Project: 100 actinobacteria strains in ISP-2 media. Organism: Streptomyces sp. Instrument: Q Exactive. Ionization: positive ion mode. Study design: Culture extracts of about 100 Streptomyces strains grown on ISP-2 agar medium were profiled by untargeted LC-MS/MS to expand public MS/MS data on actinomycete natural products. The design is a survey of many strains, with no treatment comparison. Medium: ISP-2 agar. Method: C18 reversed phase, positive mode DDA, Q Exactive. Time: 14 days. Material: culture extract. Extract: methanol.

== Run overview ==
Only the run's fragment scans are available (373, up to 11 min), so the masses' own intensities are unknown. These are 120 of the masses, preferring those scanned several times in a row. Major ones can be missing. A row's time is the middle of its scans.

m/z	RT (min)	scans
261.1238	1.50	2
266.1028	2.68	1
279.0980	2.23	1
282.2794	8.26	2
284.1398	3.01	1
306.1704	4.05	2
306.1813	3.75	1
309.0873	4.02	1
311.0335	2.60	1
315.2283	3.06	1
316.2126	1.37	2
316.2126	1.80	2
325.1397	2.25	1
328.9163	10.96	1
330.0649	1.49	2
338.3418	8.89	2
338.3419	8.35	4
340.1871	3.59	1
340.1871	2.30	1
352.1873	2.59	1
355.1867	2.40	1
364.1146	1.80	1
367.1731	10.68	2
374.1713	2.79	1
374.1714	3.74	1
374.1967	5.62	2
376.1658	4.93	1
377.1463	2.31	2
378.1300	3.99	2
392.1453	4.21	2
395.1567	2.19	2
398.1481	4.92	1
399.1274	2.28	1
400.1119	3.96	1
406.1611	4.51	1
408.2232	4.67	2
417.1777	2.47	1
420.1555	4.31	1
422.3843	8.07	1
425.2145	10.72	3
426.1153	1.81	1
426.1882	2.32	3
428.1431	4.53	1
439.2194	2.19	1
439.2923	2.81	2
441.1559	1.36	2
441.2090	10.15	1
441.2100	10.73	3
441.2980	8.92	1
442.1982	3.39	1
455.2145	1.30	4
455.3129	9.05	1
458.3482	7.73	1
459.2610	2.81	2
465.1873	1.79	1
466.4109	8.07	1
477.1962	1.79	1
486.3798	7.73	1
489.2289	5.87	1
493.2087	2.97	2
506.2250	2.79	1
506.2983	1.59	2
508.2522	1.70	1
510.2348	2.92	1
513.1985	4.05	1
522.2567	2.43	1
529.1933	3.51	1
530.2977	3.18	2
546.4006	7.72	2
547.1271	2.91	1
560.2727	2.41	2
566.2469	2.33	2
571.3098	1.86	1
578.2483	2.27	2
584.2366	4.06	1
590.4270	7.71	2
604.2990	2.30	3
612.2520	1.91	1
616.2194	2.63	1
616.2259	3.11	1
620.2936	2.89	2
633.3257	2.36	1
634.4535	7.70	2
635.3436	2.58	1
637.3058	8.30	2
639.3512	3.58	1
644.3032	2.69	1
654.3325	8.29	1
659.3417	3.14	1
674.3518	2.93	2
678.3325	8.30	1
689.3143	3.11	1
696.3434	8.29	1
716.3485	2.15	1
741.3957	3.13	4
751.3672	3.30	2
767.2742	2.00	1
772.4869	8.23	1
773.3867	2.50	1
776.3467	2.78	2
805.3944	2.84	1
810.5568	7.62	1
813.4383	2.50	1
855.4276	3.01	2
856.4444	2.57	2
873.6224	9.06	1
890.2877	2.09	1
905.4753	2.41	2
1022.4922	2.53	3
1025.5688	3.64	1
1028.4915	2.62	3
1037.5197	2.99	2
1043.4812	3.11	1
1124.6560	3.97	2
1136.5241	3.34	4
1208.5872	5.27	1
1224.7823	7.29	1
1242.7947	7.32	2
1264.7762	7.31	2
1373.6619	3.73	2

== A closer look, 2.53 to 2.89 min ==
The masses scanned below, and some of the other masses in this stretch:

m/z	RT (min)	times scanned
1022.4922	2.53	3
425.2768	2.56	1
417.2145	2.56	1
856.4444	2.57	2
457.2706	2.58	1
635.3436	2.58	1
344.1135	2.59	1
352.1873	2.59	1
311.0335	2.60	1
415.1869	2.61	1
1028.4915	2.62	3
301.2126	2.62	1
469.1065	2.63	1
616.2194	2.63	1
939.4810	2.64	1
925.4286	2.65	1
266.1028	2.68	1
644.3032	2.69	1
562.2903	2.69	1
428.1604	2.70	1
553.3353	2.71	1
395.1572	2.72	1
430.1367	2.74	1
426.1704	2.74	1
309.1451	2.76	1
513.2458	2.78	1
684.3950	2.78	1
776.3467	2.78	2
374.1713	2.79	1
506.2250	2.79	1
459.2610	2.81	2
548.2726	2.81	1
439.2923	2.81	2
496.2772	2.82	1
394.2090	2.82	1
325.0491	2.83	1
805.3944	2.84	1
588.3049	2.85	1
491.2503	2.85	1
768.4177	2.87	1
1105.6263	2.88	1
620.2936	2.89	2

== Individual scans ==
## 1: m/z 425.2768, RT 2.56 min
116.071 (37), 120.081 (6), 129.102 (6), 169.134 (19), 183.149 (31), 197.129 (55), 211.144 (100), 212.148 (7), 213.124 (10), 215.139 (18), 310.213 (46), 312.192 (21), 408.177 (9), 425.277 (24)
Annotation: Fragments: 312.192 C15H26N3O4+, 310.213 C16H28N3O3+, 211.144 C11H19N2O2+, 197.129 C10H17N2O2+, 183.149 C10H19N2O+, 116.071 C5H10NO2+. Ion C21H37N4O5+, likely [M+H]+ of C21H36N4O5; structure open.
Possible structures for C21H36N4O5 [M+H]+ (probability):
  CC(C)CC(N)C(=O)N1CCCC1C(=O)NC(C(=O)N1CCCC1C(=O)O)C(C)C (in silico) 0.14
  CCC(C)C(N)C(=O)N1CCCC1C(=O)NC(C(=O)N1CCCC1C(=O)O)C(C)C (in silico) 0.04
  other 0.82

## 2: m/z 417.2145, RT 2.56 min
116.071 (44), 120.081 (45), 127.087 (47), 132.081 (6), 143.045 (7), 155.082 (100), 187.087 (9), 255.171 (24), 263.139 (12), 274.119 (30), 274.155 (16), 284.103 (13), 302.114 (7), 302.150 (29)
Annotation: Fragment formulas: 302.150 C16H20N3O3+, 274.119 C14H16N3O3+, 155.082 C7H11N2O2+, 127.087 C6H11N2O+, 120.081 C8H10N+, 116.071 C5H10NO2+. Ion C21H29N4O5+, likely [M+H]+ of C21H28N4O5; structure open.
Possible structures for C21H28N4O5 [M+H]+ (probability):
  NCC(=O)N1CCCC1C(=O)NC(Cc1ccccc1)C(=O)N1CCCC1C(=O)O (in silico) 0.16
  other 0.84

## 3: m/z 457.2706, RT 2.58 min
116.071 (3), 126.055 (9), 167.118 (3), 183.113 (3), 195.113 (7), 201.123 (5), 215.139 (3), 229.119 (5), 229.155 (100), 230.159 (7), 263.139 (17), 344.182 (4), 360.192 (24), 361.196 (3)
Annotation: By mass alone: 126.055 C6H8NO2+. Candidate ion formulas, none certain: C26H37N2O5+, score 0.13. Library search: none.

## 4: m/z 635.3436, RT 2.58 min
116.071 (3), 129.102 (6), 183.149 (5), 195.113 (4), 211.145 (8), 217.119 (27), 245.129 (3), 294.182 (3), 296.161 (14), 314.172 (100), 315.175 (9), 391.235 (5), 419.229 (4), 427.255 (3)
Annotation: Fragments: 314.172 C14H24N3O5+, 296.161 C14H22N3O4+. Ion C30H47N6O9+, likely [M+H]+ of C30H46N6O9; structure open.
Possible structures for C30H46N6O9 [M+H]+ (probability):
  CC(C)CC(NC(=O)C1CCCN1C(=O)C1CCC(=O)N1)C(=O)N1CCCC1C(=O)N1CCCC1C(=O)NC(C(=O)O)C(C)O (in silico) 0.13
  CCC(C)C(NC(=O)C1CCCN1C(=O)C1CCC(=O)N1)C(=O)N1CCCC1C(=O)N1CCCC1C(=O)NC(C(=O)O)C(C)O (in silico) 0.03
  other 0.84

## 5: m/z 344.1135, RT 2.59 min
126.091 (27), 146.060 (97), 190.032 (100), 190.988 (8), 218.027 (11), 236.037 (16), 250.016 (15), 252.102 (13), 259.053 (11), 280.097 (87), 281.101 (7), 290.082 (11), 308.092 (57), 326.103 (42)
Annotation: Neutral losses: H2O to 326.103, 2 H2O to 308.092, 3 H2O to 290.082, CH2O2 + H2O to 280.097. By mass alone: 126.091 C7H12NO+. No formula scored well. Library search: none.

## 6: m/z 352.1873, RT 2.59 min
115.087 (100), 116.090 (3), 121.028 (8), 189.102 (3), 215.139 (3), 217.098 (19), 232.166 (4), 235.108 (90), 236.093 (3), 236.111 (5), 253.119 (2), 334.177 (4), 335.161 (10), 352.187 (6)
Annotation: Peaks explained: 235.108 C12H15N2O3+, 115.087 C5H11N2O+. Ion C17H26N3O5+, likely [M+H]+ of C17H25N3O5; structure open. Class: Carboxylic acids and derivatives.

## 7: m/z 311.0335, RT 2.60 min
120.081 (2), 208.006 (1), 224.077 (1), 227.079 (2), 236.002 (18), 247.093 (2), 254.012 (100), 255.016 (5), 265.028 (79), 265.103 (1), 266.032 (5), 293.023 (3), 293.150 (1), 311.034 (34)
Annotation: Neutral losses: CH2O2 to 265.028, C2H5NO2 to 236.002. Fragment formulas: 265.028 C11H9N2O4S+, 254.012 C10H8NO5S+. Ion C12H11N2O6S+, likely [M+H]+ of C12H10N2O6S; structure open. Class: Carboxylic acids and derivatives.

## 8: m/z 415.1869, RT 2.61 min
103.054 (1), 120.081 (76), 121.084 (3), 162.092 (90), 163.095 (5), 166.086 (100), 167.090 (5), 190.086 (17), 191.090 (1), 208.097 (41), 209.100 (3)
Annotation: The ion is C22H27N2O6+.

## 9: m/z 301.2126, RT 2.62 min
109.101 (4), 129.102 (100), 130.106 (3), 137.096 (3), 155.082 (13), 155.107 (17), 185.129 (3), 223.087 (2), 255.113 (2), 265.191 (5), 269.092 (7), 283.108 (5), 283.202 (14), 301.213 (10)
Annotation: Fragment formulas: 155.107 C9H15O2+, 129.102 C6H13N2O+. Ion C15H29N2O4+, likely [M+H]+ of C15H28N2O4; structure open.

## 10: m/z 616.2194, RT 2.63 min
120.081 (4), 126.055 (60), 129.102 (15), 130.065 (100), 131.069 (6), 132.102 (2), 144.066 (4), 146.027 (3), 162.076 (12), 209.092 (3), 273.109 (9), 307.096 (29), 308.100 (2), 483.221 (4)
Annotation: By mass alone: 130.065 C9H8N+, 129.102 C6H13N2O+, 126.055 C6H8NO2+. Candidate ion formulas, none certain: C22H38N3O17+, score 0.38. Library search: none.

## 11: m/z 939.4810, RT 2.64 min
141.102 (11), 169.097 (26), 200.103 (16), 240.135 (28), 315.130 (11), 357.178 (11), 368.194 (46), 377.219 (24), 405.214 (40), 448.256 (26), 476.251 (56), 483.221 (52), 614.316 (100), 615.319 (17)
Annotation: By mass alone: 141.102 C7H13N2O+. No formula scored well. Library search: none.

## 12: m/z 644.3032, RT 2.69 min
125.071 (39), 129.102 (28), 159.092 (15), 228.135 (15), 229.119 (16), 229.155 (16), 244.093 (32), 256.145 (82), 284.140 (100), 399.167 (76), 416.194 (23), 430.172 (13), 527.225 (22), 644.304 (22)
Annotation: Fragments: 284.140 C16H18N3O2+, 256.145 C15H18N3O+, 229.155 C11H21N2O3+, 159.092 C10H11N2+, 129.102 C6H13N2O+, 125.071 C6H9N2O+. Ion C30H42N7O9+, likely [M+H]+ of C30H41N7O9; structure open.
Possible structures for C30H41N7O9 [M+H]+ (probability):
  CC(C)C(NC(=O)C(CCC(N)=O)NC(=O)C(CC(=O)O)NC(=O)C(Cc1c[nH]c2ccccc12)NC(=O)C1CCCN1)C(=O)O (in silico) 0.21
  other 0.79

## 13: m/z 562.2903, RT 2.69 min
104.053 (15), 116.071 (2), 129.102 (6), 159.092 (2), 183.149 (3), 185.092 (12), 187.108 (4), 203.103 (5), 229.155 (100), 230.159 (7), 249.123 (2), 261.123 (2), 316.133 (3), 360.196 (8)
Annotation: Assigned product ions: 360.196 C16H30N3O4S+, 229.155 C11H21N2O3+, 203.103 C8H15N2O4+, 185.092 C8H13N2O3+, 129.102 C6H13N2O+, 104.053 C4H10NS+. Ion C24H44N5O8S+, likely [M+H]+ of C24H43N5O8S; structure open.

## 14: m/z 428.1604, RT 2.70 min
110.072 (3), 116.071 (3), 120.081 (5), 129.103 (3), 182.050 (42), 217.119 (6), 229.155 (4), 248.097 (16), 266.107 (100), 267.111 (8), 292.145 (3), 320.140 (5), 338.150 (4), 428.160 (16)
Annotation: Neutral losses: C6H10O5 to 266.107, C6H12O6 to 248.097. Peaks explained: 266.107 C11H16N5OS+, 248.097 C11H14N5S+, 217.119 C9H17N2O4+, 182.050 C6H8N5S+, 120.081 C8H10N+. Ion C17H26N5O6S+, likely [M+H]+ of C17H25N5O6S; structure open.
Possible structures for C17H25N5O6S [M+H]+ (probability):
  CSc1nc(NCC=C(C)COC2OC(CO)C(O)C(O)C2O)c2[nH]cnc2n1 (in silico) 0.11
  other 0.89

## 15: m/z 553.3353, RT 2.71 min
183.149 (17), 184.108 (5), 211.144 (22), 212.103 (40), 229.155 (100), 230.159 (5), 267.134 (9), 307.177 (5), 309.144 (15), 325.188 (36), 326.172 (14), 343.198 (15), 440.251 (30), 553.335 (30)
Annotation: Assigned ions: 440.251 C20H34N5O6+, 325.188 C15H25N4O4+, 229.155 C11H21N2O3+, 212.103 C9H14N3O3+, 211.144 C11H19N2O2+, 183.149 C10H19N2O+. Ion C26H45N6O7+, likely [M+H]+ of C26H44N6O7; structure open.

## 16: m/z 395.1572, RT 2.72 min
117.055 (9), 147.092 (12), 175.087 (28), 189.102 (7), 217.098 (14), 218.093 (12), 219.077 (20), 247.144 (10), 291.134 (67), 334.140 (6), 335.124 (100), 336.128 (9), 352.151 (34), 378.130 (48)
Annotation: Assigned ions: 335.124 C16H19N2O6+, 291.134 C15H19N2O4+. Ion C17H23N4O7+, likely [M+H]+ of C17H22N4O7; structure open.
Possible structures for C17H22N4O7 [M+H]+ (probability):
  Cc1cc2nc(C(=O)NC(N)=O)c(=O)n(CC(O)C(O)C(O)CO)c2cc1C (in silico) 0.11
  other 0.89

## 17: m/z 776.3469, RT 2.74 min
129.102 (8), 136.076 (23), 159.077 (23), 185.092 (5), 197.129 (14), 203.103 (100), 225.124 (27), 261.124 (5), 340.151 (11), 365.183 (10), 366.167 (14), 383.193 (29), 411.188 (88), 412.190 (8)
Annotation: Assigned product ions: 225.124 C11H17N2O3+, 197.129 C10H17N2O2+, 159.077 C6H11N2O3+, 136.076 C8H10NO+. Ion C35H50N7O13+, likely [M+H]+ of C35H49N7O13; structure open. Class: Polypeptides.
Possible structures for C35H49N7O13 [M+H]+ (probability):
  CC(C)CC(NC(=O)C1CCC(=O)N1)C(=O)NC(CC(=O)O)C(=O)NC(C)C(=O)NC(Cc1ccc(O)cc1)C(=O)N1CCCC1C(=O)NC(CO)C(=O)O (in silico) 0.10
  other 0.90

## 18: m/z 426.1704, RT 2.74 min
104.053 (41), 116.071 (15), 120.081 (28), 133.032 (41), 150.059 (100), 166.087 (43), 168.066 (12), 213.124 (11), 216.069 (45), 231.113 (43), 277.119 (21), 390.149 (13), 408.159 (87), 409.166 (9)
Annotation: Peaks explained: 408.159 C19H26N3O5S+, 216.069 C9H14NO3S+, 150.059 C5H12NO2S+. Ion C19H28N3O6S+, likely [M+H]+ of C19H27N3O6S; structure open.
Possible structures for C19H27N3O6S [M+H]+ (probability):
  CSCCC(NC(=O)CCC(N)C(=O)NC(Cc1ccccc1)C(=O)O)C(=O)O (in silico) 0.21
  other 0.79

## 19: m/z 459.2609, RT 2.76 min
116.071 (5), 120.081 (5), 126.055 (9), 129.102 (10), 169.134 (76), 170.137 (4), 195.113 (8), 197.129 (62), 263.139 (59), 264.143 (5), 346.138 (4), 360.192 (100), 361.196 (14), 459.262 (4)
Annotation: Fragments: 360.192 C19H26N3O4+, 263.139 C14H19N2O3+, 197.129 C10H17N2O2+, 169.134 C9H17N2O+, 129.102 C6H13N2O+, 126.055 C6H8NO2+. Ion C24H35N4O5+, likely [M+H]+ of C24H34N4O5; structure open.
Possible structures for C24H34N4O5 [M+H]+ (probability):
  CC(C)C(N)C(=O)N1CCCC1C(=O)N1CCCC1C(=O)NC(Cc1ccccc1)C(=O)O (in silico) 0.23
  other 0.77

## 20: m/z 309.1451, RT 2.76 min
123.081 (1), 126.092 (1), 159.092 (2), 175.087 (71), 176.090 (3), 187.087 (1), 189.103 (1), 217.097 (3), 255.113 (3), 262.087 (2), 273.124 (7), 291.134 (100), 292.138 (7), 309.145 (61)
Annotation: Assigned product ions: 291.134 C15H19N2O4+, 273.124 C15H17N2O3+, 175.087 C10H11N2O+. Ion C15H21N2O5+, likely [M+H]+ of C15H20N2O5; structure open.
Possible structures for C15H20N2O5 [M+H]+ (probability):
  Cc1cc2ncc(=O)n(CC(O)C(O)C(O)CO)c2cc1C 0.44
  other 0.56

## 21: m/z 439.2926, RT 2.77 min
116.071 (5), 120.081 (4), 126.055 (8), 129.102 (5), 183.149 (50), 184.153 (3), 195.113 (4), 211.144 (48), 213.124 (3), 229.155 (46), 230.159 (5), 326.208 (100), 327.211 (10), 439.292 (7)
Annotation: Fragment formulas: 326.208 C16H28N3O4+, 229.155 C11H21N2O3+, 211.144 C11H19N2O2+, 183.149 C10H19N2O+. Ion C22H39N4O5+, likely [M+H]+ of C22H38N4O5; structure open.
Possible structures for C22H38N4O5 [M+H]+ (probability):
  CC(C)CC(N)C(=O)N1CCCC1C(=O)N1CCCC1C(=O)NC(CC(C)C)C(=O)O 0.09
  CCC(C)C(N)C(=O)N1CCCC1C(=O)N1CCCC1C(=O)NC(CC(C)C)C(=O)O (in silico) 0.07
  CCC(C)C(NC(=O)C1CCCN1C(=O)C1CCCN1C(=O)C(N)CC(C)C)C(=O)O (in silico) 0.04
  CCC(C)C(N)C(=O)N1CCCC1C(=O)N1CCCC1C(=O)NC(C(=O)O)C(C)CC (in silico) 0.04
  other 0.76

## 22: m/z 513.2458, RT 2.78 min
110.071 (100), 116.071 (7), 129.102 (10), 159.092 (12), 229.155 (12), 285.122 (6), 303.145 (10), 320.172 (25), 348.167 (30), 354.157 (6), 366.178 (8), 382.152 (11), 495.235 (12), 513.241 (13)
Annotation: Fragments: 348.167 C16H22N5O4+, 320.172 C15H22N5O3+, 110.071 C5H8N3+. Ion C25H33N6O6+, likely [M+H]+ of C25H32N6O6; structure open.

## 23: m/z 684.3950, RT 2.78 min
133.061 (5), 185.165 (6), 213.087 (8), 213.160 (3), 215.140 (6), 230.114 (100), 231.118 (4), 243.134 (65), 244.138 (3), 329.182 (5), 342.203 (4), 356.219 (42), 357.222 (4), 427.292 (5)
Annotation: Ion C31H54N7O10+, likely [M+H]+ of C31H53N7O10; structure open. Class: Carboxylic acids and derivatives.

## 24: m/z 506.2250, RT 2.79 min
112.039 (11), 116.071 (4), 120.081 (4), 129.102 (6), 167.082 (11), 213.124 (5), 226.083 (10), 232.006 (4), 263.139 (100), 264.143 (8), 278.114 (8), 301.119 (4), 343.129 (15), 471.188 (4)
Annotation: Fragments: 343.129 C18H19N2O5+, 263.139 C14H19N2O3+, 167.082 C8H11N2O2+, 112.039 C5H6NO2+. Ion C23H32N5O8+, likely [M+H]+ of C23H31N5O8; structure open.
Possible structures for C23H31N5O8 [M+H]+ (probability):
  CC(=O)NC(CO)C(=O)NC(CC(N)=O)C(=O)N1CCCC1C(=O)NC(Cc1ccccc1)C(=O)O (in silico) 0.16
  other 0.84

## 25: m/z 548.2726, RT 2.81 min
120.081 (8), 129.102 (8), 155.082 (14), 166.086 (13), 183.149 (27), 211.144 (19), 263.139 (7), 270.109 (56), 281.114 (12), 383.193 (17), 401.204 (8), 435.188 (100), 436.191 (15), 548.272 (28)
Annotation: Peaks explained: 435.188 C20H27N4O7+, 270.109 C11H16N3O5+. Ion C26H38N5O8+, likely [M+H]+ of C26H37N5O8; structure open. Class: Polypeptides.

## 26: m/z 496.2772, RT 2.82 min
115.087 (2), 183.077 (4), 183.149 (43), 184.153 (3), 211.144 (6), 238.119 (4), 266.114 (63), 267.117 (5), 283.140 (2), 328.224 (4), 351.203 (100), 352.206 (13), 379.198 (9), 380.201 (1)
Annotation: Assigned ions: 351.203 C17H27N4O4+, 266.114 C12H16N3O4+. Ion C23H38N5O7+, likely [M+H]+ of C23H37N5O7; structure open.
Possible structures for C23H37N5O7 [M+H]+ (probability):
  CCC(C)C(NC(=O)C1CCCN1C(=O)CNC(=O)C1CCC(=O)N1)C(=O)NC(C(=O)O)C(C)C (in silico) 0.15
  CC(C)CC(NC(=O)C1CCCN1C(=O)CNC(=O)C1CCC(=O)N1)C(=O)NC(C(=O)O)C(C)C (in silico) 0.04
  other 0.81

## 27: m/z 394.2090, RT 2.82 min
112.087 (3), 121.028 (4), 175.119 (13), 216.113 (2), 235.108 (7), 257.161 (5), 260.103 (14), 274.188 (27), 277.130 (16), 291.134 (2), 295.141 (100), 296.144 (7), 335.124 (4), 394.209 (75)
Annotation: No formula scored well. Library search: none.

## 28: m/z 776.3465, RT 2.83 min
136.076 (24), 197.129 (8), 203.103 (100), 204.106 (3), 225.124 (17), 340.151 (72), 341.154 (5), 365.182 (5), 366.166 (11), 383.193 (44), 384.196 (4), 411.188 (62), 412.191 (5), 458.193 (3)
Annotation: Assigned product ions: 225.124 C11H17N2O3+, 203.103 C8H15N2O4+, 197.129 C10H17N2O2+, 136.076 C8H10NO+. Ion C35H50N7O13+, likely [M+H]+ of C35H49N7O13; structure open. Class: Polypeptides.
Possible structures for C35H49N7O13 [M+H]+ (probability):
  CC(C)CC(NC(=O)C1CCC(=O)N1)C(=O)NC(CC(=O)O)C(=O)NC(C)C(=O)NC(Cc1ccc(O)cc1)C(=O)N1CCCC1C(=O)NC(CO)C(=O)O (in silico) 0.10
  other 0.90

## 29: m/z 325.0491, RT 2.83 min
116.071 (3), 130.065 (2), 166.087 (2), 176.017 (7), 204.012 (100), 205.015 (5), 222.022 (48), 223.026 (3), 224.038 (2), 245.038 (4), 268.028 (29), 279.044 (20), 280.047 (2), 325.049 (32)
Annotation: Assigned product ions: 279.044 C12H11N2O4S+, 268.028 C11H10NO5S+, 222.022 C10H8NO3S+, 204.012 C10H6NO2S+. Ion C13H13N2O6S+, likely [M+H]+ of C13H12N2O6S; structure open.

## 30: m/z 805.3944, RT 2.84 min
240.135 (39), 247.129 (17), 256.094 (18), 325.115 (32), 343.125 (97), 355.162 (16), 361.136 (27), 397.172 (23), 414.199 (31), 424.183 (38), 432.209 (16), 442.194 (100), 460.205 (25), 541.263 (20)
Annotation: No formula scored well. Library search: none.

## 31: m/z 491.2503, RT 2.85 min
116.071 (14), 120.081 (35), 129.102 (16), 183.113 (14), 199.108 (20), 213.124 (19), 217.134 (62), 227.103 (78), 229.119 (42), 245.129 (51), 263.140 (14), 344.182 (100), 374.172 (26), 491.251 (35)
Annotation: Fragments: 344.182 C15H26N3O6+, 227.103 C10H15N2O4+, 217.134 C13H17N2O+. Ion C24H35N4O7+, likely [M+H]+ of C24H34N4O7; structure open.
Possible structures for C24H34N4O7 [M+H]+ (probability):
  CC(C)C(NC(=O)C(CCC(=O)O)NC(=O)C1CCCN1C(=O)C(N)Cc1ccccc1)C(=O)O (in silico) 0.23
  other 0.77

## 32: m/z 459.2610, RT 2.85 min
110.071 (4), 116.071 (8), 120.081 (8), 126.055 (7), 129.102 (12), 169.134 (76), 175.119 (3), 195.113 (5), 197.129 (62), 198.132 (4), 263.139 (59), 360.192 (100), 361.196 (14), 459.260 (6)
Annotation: Fragments: 360.192 C19H26N3O4+, 169.134 C9H17N2O+. Ion C24H35N4O5+, likely [M+H]+ of C24H34N4O5; structure open.
Possible structures for C24H34N4O5 [M+H]+ (probability):
  CC(C)C(N)C(=O)N1CCCC1C(=O)N1CCCC1C(=O)NC(Cc1ccccc1)C(=O)O (in silico) 0.23
  other 0.77

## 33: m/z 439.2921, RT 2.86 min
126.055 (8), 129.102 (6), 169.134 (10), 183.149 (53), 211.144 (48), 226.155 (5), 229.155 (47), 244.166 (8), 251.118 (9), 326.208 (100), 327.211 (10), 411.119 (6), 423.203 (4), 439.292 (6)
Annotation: Peaks explained: 326.208 C16H28N3O4+, 229.155 C11H21N2O3+, 211.144 C11H19N2O2+, 183.149 C10H19N2O+. Ion C22H39N4O5+, likely [M+H]+ of C22H38N4O5; structure open.
Possible structures for C22H38N4O5 [M+H]+ (probability):
  CC(C)CC(N)C(=O)N1CCCC1C(=O)N1CCCC1C(=O)NC(CC(C)C)C(=O)O 0.09
  CCC(C)C(N)C(=O)N1CCCC1C(=O)N1CCCC1C(=O)NC(CC(C)C)C(=O)O (in silico) 0.07
  CCC(C)C(NC(=O)C1CCCN1C(=O)C1CCCN1C(=O)C(N)CC(C)C)C(=O)O (in silico) 0.04
  CCC(C)C(N)C(=O)N1CCCC1C(=O)N1CCCC1C(=O)NC(C(=O)O)C(C)CC (in silico) 0.04
  other 0.76

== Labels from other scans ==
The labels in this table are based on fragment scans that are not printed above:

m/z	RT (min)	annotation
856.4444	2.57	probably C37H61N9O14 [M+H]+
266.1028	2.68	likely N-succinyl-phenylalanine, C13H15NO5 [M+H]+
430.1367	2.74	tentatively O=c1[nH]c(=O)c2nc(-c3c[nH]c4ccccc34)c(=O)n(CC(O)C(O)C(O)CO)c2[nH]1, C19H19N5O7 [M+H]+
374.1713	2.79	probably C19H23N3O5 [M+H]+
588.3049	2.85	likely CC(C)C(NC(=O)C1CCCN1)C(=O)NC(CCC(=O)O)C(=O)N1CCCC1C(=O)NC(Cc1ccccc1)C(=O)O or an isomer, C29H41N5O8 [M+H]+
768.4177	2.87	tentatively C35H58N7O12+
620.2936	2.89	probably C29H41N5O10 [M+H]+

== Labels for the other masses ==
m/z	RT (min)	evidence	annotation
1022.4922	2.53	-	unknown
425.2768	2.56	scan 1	probably C21H36N4O5 [M+H]+
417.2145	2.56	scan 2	probably C21H28N4O5 [M+H]+
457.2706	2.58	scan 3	unknown
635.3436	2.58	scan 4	probably C30H46N6O9 [M+H]+
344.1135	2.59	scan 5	unknown
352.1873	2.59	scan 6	probably C17H25N3O5 [M+H]+
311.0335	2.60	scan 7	probably C12H10N2O6S [M+H]+
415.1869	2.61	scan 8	C22H27N2O6+
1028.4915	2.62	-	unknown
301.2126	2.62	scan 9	probably C15H28N2O4 [M+H]+
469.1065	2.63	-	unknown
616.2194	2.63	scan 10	unknown
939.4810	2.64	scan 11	unknown
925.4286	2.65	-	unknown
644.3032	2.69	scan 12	probably C30H41N7O9 [M+H]+
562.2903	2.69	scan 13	probably C24H43N5O8S [M+H]+
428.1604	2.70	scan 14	probably C17H25N5O6S [M+H]+
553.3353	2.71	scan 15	probably C26H44N6O7 [M+H]+
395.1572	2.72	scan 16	probably C17H22N4O7 [M+H]+
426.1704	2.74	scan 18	probably C19H27N3O6S [M+H]+
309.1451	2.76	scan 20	probably C15H20N2O5 [M+H]+
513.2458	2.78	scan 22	probably C25H32N6O6 [M+H]+
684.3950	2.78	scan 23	probably C31H53N7O10 [M+H]+
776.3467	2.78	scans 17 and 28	probably C35H49N7O13 [M+H]+
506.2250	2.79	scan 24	probably C23H31N5O8 [M+H]+
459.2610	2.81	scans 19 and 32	probably C24H34N4O5 [M+H]+
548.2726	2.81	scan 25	probably C26H37N5O8 [M+H]+
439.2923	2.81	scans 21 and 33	probably C22H38N4O5 [M+H]+
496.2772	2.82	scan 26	probably C23H37N5O7 [M+H]+
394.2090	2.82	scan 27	unknown
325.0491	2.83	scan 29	probably C13H12N2O6S [M+H]+
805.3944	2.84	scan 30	unknown
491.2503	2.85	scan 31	probably C24H34N4O7 [M+H]+
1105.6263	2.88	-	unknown